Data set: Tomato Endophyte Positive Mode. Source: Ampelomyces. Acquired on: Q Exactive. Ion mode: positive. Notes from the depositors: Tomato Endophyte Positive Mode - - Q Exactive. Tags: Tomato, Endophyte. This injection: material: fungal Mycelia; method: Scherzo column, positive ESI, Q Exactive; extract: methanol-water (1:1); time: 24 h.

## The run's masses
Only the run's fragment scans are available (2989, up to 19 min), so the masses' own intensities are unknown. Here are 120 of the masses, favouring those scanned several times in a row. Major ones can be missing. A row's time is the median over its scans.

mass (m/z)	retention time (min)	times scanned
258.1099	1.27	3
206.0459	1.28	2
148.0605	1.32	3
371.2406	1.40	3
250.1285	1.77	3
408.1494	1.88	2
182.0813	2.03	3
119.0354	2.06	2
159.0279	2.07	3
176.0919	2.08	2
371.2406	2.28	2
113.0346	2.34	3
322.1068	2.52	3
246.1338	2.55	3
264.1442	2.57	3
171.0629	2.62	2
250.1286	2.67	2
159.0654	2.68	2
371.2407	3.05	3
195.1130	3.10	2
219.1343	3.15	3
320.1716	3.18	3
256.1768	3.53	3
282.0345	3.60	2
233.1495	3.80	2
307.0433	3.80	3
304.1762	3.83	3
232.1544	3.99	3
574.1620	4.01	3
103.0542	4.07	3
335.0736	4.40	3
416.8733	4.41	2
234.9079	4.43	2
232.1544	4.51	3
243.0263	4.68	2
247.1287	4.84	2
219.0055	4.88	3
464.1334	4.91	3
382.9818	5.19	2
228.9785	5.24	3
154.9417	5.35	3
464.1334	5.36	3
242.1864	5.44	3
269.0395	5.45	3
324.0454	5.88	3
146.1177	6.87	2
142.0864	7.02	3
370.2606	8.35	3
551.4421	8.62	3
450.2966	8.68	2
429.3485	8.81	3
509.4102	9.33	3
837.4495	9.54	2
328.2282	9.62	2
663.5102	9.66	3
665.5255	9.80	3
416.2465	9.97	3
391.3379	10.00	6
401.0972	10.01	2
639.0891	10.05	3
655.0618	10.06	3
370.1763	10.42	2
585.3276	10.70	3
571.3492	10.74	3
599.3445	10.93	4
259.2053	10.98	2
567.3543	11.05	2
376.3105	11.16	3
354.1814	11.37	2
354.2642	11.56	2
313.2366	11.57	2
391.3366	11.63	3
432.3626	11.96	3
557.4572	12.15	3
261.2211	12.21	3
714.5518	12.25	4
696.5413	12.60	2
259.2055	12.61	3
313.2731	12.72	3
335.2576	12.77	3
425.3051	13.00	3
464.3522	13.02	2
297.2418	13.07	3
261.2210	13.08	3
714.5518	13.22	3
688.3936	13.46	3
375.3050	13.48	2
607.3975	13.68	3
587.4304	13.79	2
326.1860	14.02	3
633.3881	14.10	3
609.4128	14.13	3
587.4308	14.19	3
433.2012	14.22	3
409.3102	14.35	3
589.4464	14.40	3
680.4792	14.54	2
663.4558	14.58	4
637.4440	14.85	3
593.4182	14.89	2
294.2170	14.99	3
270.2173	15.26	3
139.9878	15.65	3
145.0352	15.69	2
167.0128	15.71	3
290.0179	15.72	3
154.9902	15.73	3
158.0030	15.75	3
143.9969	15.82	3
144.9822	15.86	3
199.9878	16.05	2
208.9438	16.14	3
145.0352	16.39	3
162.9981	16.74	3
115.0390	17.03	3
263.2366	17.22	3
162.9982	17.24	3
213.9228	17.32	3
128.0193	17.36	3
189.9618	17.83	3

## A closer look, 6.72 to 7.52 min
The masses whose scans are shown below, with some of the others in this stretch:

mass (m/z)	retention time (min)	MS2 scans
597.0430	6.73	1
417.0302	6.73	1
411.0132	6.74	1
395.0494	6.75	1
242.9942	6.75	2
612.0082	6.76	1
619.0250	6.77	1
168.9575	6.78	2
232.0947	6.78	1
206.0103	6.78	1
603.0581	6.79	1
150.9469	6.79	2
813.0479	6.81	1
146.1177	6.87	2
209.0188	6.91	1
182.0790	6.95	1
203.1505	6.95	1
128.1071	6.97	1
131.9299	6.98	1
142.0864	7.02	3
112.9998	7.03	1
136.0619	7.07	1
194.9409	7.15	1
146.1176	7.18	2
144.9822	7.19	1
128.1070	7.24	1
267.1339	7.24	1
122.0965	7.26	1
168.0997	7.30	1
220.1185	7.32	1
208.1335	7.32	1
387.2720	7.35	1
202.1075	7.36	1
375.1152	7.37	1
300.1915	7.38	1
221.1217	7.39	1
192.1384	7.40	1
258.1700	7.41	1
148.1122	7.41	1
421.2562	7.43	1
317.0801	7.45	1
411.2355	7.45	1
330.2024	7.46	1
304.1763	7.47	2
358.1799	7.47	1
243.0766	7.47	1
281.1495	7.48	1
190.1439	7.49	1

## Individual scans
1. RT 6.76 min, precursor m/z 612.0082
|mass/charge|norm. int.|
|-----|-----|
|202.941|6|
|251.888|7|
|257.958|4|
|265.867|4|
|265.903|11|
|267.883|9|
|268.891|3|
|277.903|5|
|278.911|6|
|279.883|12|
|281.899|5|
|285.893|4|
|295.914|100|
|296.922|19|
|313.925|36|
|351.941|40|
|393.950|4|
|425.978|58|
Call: Likely inorganic or metal-containing ion.

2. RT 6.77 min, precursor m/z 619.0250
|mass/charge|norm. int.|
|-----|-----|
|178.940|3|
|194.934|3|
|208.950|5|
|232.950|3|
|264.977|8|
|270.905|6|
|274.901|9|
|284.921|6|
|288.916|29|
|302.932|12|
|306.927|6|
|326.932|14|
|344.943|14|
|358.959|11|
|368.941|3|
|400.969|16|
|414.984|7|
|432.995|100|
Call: Likely inorganic or metal-containing ion.

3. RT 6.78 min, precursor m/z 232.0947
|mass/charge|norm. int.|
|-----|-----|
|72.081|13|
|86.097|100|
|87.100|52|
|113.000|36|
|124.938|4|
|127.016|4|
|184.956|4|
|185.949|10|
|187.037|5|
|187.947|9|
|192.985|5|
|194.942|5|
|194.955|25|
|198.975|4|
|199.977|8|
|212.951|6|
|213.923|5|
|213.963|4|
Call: Small ions: 86.097 C5H12N+, 72.081 C4H10N+. Commonly read as 86.097 (leucine or isoleucine immonium), though other structures fit. Formula: undetermined. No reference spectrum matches.

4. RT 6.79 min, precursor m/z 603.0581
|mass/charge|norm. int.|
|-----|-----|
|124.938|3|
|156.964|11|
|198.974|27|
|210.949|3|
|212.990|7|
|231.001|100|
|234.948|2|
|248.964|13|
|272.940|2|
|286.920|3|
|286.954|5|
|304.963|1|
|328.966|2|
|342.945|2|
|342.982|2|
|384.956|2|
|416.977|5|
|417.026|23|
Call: Likely inorganic or metal-containing ion.

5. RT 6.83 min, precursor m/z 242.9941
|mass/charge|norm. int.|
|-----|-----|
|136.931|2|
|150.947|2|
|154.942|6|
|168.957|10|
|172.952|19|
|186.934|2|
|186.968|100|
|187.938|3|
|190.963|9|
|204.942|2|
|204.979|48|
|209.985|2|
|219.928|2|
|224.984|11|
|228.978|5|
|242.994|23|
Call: Likely inorganic or metal-containing ion.

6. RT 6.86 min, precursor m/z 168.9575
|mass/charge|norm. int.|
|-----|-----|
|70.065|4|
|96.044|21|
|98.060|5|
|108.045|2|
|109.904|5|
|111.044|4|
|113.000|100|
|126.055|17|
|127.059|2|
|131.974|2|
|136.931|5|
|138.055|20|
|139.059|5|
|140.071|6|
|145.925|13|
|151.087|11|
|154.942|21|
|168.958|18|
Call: Formula: undetermined. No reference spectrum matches.

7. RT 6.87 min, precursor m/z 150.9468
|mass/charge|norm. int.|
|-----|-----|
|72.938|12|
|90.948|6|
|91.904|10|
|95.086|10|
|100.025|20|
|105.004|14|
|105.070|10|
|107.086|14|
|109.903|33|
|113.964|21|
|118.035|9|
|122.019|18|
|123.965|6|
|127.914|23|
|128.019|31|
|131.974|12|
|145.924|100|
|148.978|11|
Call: Formula: undetermined. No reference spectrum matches.

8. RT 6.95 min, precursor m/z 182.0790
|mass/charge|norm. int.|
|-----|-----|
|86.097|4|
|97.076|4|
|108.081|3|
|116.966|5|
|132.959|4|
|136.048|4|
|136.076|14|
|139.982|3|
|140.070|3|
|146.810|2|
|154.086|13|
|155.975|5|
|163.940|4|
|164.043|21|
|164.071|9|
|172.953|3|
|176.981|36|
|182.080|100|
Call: Tentative composition C7H13NNaO3+. The call may need more than this one scan.

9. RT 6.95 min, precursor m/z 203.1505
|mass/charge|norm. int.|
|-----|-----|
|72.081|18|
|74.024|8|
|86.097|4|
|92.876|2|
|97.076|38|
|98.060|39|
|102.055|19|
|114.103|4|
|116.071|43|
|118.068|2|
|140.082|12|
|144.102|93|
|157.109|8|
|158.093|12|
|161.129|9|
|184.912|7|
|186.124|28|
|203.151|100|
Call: Likely formula C8H18N4O2 ([M+H]+, ion C8H19N4O2+).
Peaks: 72.081 C4H10N+ | 74.024 C2H4NO2+ | 86.097 C5H12N+ | 97.076 C5H9N2+ | 98.060 C5H8NO+ | 102.055 C4H8NO2+ | 114.103 C5H12N3+ (C3H7NO2 lost) | 116.071 C5H10NO2+ (C3H9N3 lost) | 140.082 C6H10N3O+ | 144.102 C7H14NO2+ (CH5N3 lost) | 157.109 C6H13N4O+ (C2H6O lost) | 158.093 C6H12N3O2+ (C2H7N lost) | 161.129 C7H17N2O2+ (CH2N2 lost) | 186.124 C8H16N3O2+ (NH3 lost) | 203.151 C8H19N4O2+ (precursor)

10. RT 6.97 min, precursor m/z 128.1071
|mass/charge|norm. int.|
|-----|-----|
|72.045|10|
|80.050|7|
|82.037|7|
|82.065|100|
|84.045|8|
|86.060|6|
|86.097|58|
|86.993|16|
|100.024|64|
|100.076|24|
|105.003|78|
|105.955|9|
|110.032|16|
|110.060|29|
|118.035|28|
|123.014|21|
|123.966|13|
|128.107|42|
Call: Ion formula C7H14NO+; adduct and structure open.

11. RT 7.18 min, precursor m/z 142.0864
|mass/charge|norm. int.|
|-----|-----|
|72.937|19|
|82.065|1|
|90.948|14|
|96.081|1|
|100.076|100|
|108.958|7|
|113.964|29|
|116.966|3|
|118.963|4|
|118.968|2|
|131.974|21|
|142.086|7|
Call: Ion formula C7H12NO2+; adduct and structure open.
Candidates for C7H13NO3 [M+H-H2O]+, with the chance of each: C2:0 N-Acyl 5-aminovaleric acid, CC(=O)NCCCCC(=O)O (37%) | something else (63%)
Peaks: 100.076 C5H10NO+ (C2H2O lost) | 142.086 C7H12NO2+ (precursor)

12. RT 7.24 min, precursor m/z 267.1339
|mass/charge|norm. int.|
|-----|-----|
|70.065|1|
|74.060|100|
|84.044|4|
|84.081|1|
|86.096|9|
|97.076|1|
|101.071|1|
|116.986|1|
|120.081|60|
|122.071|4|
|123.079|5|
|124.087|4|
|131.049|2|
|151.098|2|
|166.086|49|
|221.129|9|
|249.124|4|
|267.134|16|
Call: Level 2: H-Thr-Phe-OH | C13H18N2O4 | [M+H]+ | c1ccccc1CC(NC(=O)C(N)C(C)O)C(=O)O Regioisomers cannot be ruled out by MS2.
Peaks: 70.065 C4H8N+ | 74.060 C3H8NO+ | 84.044 C4H6NO+ | 84.081 C5H10N+ | 86.096 C5H12N+ | 101.071 C4H9N2O+ | 120.081 C8H10N+ phenylalanine immonium | 131.049 C9H7O+ | 166.086 C9H12NO2+ | 221.129 C12H17N2O2+ (CH2O2 lost) | 249.124 C13H17N2O3+ (H2O lost) | 267.134 C13H19N2O4+ (precursor)

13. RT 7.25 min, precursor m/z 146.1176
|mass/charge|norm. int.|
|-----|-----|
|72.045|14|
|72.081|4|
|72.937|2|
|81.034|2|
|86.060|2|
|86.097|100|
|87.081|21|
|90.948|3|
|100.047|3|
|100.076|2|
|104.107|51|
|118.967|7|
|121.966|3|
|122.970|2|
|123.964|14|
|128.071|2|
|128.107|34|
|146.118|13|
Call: Ion formula C7H16NO2+; adduct and structure open.
Peaks: 72.045 C3H6NO+ (C4H10O lost) | 72.081 C4H10N+ (C3H6O2 lost) | 86.097 C5H12N+ (C2H4O2 lost) | 87.081 C5H11O+ (C2H5NO lost) | 104.107 C5H14NO+ (C2H2O lost) | 128.107 C7H14NO+ (H2O lost) | 146.118 C7H16NO2+ (precursor)

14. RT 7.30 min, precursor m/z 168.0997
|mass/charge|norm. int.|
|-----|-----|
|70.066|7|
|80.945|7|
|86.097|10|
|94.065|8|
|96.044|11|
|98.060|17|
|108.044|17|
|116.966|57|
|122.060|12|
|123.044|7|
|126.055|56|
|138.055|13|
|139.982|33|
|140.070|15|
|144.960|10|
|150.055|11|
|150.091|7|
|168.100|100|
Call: Ion formula C7H15NNaO2+; adduct and structure open. Another ion of the same compound would help confirm this. Much of the strong signal is not assigned to this ion.

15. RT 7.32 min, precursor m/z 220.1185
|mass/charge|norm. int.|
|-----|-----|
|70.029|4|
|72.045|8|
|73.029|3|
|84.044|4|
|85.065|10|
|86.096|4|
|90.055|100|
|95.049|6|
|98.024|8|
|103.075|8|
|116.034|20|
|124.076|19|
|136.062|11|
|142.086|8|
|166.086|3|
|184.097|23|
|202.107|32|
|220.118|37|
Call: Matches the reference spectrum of pantothenic acid. Formula C9H17NO5, ion [M+H]+, structure CC(C)(CO)C(O)C(=O)NCCC(=O)O.
Peaks: 70.029 C3H4NO+ | 72.045 C3H6NO+ | 73.029 C3H5O2+ | 85.065 C5H9O+ | 86.096 C5H12N+ | 90.055 C3H8NO2+ | 95.049 C6H7O+ | 98.024 C4H4NO2+ | 103.075 C5H11O2+ | 116.034 C4H6NO3+ | 124.076 C7H10NO+ | 142.086 C7H12NO2+ (C2H6O3 lost) | 166.086 C9H12NO2+ (3 H2O lost) | 184.097 C9H14NO3+ (2 H2O lost) | 202.107 C9H16NO4+ (H2O lost) | 220.118 C9H18NO5+ (precursor)

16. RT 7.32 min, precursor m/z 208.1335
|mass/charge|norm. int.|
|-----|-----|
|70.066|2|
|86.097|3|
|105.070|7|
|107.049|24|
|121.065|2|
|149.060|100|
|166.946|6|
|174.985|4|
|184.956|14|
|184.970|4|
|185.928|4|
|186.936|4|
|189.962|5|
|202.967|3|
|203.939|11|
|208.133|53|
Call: Ion formula C12H18NO2+; adduct and structure open.
Candidates, with the chance of each: C[N+](C)(C)Cc1ccc(CC(=O)O)cc1 as [M]+ (in silico) (10%) | Phenylalanine betaine, C[N+](C)(C)C(Cc1ccccc1)C(=O)[O-] as [M]+ (5%) | something else (85%)
Peaks: 105.070 C8H9+ | 107.049 C7H7O+ | 149.060 C9H9O2+ (C3H9N lost) | 208.133 C12H18NO2+ (precursor)

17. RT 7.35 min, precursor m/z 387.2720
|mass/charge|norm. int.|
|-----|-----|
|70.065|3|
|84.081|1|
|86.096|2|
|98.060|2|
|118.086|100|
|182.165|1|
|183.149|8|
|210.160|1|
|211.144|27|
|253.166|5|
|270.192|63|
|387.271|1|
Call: Tentative composition C17H35N6O4+.
Peaks: 118.086 C5H12NO2+ | 183.149 C10H19N2O+ | 211.144 C11H19N2O2+ | 253.166 C12H21N4O2+ | 270.192 C12H24N5O2+ | 387.271 C17H35N6O4+ (precursor)

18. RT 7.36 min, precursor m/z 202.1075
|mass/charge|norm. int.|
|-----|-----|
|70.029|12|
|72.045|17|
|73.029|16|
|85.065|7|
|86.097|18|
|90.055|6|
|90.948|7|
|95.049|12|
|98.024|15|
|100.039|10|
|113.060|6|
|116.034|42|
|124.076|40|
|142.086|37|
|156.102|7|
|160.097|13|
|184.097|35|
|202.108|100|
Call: Elutes with scan 15, and the two masses fit one molecule, C9H17NO5, as [M+H]+ there and [M+H-H2O]+ here. So this ion is probably C9H16NO4+.
Peaks: 70.029 C3H4NO+ | 72.045 C3H6NO+ | 73.029 C3H5O2+ | 85.065 C5H9O+ | 86.097 C5H12N+ | 90.055 C3H8NO2+ | 95.049 C6H7O+ | 98.024 C4H4NO2+ | 100.039 C4H6NO2+ | 113.060 C6H9O2+ (C3H7NO2 lost) | 116.034 C4H6NO3+ (C5H10O lost) | 124.076 C7H10NO+ (C2H6O3 lost) | 142.086 C7H12NO2+ (C2H4O2 lost) | 156.102 C8H14NO2+ (CH2O2 lost) | 160.097 C7H14NO3+ (C2H2O lost) | 184.097 C9H14NO3+ (H2O lost) | 202.108 C9H16NO4+ (precursor)

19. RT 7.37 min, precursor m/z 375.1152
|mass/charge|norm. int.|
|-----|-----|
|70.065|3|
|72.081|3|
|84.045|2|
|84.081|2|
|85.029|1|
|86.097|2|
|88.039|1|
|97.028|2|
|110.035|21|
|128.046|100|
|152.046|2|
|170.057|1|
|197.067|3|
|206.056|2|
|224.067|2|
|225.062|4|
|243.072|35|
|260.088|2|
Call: Tentatively Nc1c(C(=O)NC(CC(=O)O)C(=O)O)ncn1C1OC(CO)C(O)C1O or a related isomer (C13H18N4O9, [M+H]+). Class: Purine nucleosides.
Candidates for C13H18N4O9 [M+H]+, with the chance of each: Nc1c(C(=O)NC(CC(=O)O)C(=O)O)ncn1C1OC(CO)C(O)C1O (43%) | something else (57%)
Peaks: 110.035 C4H4N3O+ | 128.046 C4H6N3O2+ | 225.062 C8H9N4O4+ | 243.072 C8H11N4O5+

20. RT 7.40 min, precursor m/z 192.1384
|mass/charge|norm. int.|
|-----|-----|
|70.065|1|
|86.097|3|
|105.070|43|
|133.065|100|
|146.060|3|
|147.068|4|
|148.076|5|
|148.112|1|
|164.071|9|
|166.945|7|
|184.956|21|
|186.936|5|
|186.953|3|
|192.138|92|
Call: Ion formula C12H18NO+; adduct and structure open.
Candidates for C12H18NO [M]+, with the chance of each: (4-acetylphenyl)methyl-trimethylazanium, CC(=O)c1ccc(C[N+](C)(C)C)cc1 (45%) | something else (55%)
Peaks: 105.070 C8H9+ (C4H9NO lost) | 133.065 C9H9O+ (C3H9N lost) | 148.076 C9H10NO+ (C3H8 lost) | 192.138 C12H18NO+ (precursor)

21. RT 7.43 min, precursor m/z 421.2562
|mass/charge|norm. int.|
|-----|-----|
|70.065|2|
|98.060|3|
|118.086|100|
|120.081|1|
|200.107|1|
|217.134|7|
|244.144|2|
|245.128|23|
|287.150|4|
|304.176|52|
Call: Small ions: 118.086 C5H12NO2+. Formula: undetermined. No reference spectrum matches.

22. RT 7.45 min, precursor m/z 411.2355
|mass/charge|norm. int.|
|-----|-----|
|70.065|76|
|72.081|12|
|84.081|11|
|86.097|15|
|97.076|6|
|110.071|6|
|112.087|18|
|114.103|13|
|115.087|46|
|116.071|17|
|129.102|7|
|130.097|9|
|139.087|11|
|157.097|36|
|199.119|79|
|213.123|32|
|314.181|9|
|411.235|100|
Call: Likely formula C18H30N6O5 ([M+H]+, ion C18H31N6O5+). Class: Polypeptides.
Candidates for C18H30N6O5 [M+H]+, with the chance of each: CC(=O)NC(CCCNC(=N)N)C(=O)N1CCCC1C(=O)N1CCCC1C(=O)O (in silico) (16%) | something else (84%)
Peaks: 70.065 C4H8N+ | 72.081 C4H10N+ | 84.081 C5H10N+ | 86.097 C5H12N+ | 97.076 C5H9N2+ | 110.071 C5H8N3+ | 112.087 C5H10N3+ | 114.103 C5H12N3+ | 115.087 C5H11N2O+ | 116.071 C5H10NO2+ | 129.102 C6H13N2O+ | 130.097 C5H12N3O+ | 139.087 C7H11N2O+ | 157.097 C7H13N2O2+ | 199.119 C8H15N4O2+ | 213.123 C10H17N2O3+ | 314.181 C13H24N5O4+ (C5H7NO lost) | 411.235 C18H31N6O5+ (precursor)

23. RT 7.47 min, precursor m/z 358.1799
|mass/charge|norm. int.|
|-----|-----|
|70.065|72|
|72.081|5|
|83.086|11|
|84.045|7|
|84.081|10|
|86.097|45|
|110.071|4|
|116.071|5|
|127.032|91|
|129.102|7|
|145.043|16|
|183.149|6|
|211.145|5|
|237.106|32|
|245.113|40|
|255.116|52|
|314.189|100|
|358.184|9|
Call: Tentative composition C16H28N3O4S+.
Peaks: 70.065 C4H8N+ | 72.081 C4H10N+ | 83.086 C6H11+ | 84.045 C4H6NO+ | 84.081 C5H10N+ | 86.097 C5H12N+ | 116.071 C5H10NO2+ | 127.032 C5H7N2S+ | 129.102 C6H13N2O+ | 145.043 C5H9N2OS+ | 183.149 C10H19N2O+ | 211.145 C11H19N2O2+ | 237.106 C12H17N2OS+ | 255.116 C12H19N2O2S+ | 314.189 C15H28N3O2S+ (CO2 lost) | 358.184 C16H28N3O4S+ (precursor)

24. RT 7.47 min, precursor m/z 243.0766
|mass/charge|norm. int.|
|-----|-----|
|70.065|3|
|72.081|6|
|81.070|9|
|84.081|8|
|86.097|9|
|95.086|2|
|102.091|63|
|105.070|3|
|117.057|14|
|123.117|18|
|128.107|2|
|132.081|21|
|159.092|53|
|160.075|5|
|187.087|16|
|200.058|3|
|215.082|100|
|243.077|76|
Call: Tentative composition C13H11N2O3+.
Peaks: 117.057 C8H7N+• | 159.092 C10H11N2+ (C3O3 lost) | 160.075 C10H10NO+ (C3HNO2 lost) | 187.087 C11H11N2O+ (C2O2 lost) | 215.082 C12H11N2O2+ (CO lost) | 243.077 C13H11N2O3+ (precursor)

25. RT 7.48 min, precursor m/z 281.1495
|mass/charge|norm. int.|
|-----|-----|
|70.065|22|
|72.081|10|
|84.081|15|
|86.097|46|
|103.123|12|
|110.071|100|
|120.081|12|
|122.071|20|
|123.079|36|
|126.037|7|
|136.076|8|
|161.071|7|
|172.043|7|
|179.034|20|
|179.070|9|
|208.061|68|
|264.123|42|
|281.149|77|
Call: Mass differences fit NH3 to 264.123. Small ions: 136.076 C8H10NO+, 122.071 C6H8N3+, 120.081 C8H10N+, 110.071 C5H8N3+, 103.123 C5H15N2+, 86.097 C5H12N+, 84.081 C5H10N+, 72.081 C4H10N+, 70.065 C4H8N+. Commonly read as 110.071 (histidine immonium), 86.097 (leucine or isoleucine immonium), 84.081 (lysine or pipecolate immonium), though other structures fit. Formula: undetermined. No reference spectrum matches.

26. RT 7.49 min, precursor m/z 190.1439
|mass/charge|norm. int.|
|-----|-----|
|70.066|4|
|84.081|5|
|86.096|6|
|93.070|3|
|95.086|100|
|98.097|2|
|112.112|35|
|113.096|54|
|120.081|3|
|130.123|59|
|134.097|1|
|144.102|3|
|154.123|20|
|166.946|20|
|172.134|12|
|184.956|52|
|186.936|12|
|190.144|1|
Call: Ion formula C9H20NO3+; adduct and structure open.
Peaks: 84.081 C5H10N+ | 86.096 C5H12N+ | 95.086 C7H11+ | 112.112 C7H14N+ (C2H6O3 lost) | 113.096 C7H13O+ (C2H7NO2 lost) | 130.123 C7H16NO+ (C2H4O2 lost) | 154.123 C9H16NO+ (2 H2O lost) | 172.134 C9H18NO2+ (H2O lost) | 190.144 C9H20NO3+ (precursor)

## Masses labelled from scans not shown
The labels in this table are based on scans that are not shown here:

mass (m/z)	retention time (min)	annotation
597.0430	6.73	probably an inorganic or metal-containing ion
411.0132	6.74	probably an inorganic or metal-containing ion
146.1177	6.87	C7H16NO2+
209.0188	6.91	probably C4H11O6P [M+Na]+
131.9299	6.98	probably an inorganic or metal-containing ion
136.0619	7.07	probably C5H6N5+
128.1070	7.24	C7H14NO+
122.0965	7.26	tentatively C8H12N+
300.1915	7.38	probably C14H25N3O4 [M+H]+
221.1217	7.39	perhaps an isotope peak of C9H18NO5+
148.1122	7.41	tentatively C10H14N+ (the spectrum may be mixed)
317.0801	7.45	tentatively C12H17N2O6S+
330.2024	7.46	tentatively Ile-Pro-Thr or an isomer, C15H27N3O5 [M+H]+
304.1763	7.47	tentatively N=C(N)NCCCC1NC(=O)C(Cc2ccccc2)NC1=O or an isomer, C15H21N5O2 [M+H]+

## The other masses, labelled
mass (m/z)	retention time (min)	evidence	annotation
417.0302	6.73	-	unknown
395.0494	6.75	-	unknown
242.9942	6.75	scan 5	probably an inorganic or metal-containing ion
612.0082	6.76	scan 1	probably an inorganic or metal-containing ion
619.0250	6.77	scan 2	probably an inorganic or metal-containing ion
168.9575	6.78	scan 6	unknown
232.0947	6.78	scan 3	unknown
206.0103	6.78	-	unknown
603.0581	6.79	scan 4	probably an inorganic or metal-containing ion
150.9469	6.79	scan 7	unknown
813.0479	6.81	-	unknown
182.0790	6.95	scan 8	tentatively C7H13NNaO3+
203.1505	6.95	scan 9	probably C8H18N4O2 [M+H]+
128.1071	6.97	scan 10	probably C7H14NO+
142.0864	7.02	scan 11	C7H12NO2+
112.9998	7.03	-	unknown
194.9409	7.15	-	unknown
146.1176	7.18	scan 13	C7H16NO2+
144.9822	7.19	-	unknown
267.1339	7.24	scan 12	putatively H-Thr-Phe-OH, C13H18N2O4 [M+H]+
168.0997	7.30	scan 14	probably C7H15NNaO2+ (the spectrum may be mixed)
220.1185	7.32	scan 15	putatively pantothenic acid, C9H17NO5 [M+H]+
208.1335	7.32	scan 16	C12H18NO2+
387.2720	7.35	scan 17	tentatively C17H35N6O4+
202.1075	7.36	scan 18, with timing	probably [M+H-H2O]+ of the molecule that gives 220.1185 (putatively pantothenic acid)
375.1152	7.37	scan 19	tentatively Nc1c(C(=O)NC(CC(=O)O)C(=O)O)ncn1C1OC(CO)C(O)C1O or an isomer, C13H18N4O9 [M+H]+
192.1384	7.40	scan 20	C12H18NO+
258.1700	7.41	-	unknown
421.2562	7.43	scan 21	unknown
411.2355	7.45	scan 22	probably C18H30N6O5 [M+H]+
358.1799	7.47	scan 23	tentatively C16H28N3O4S+
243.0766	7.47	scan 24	tentatively C13H11N2O3+
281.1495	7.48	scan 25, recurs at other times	unknown (perhaps background, or a peak's tail)
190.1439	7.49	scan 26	C9H20NO3+

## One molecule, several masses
- At 7.32 min, 2 masses probably come from one molecule, putatively pantothenic acid (C9H17NO5): 220.1185 [M+H]+ and 202.1075 [M+H-H2O]+.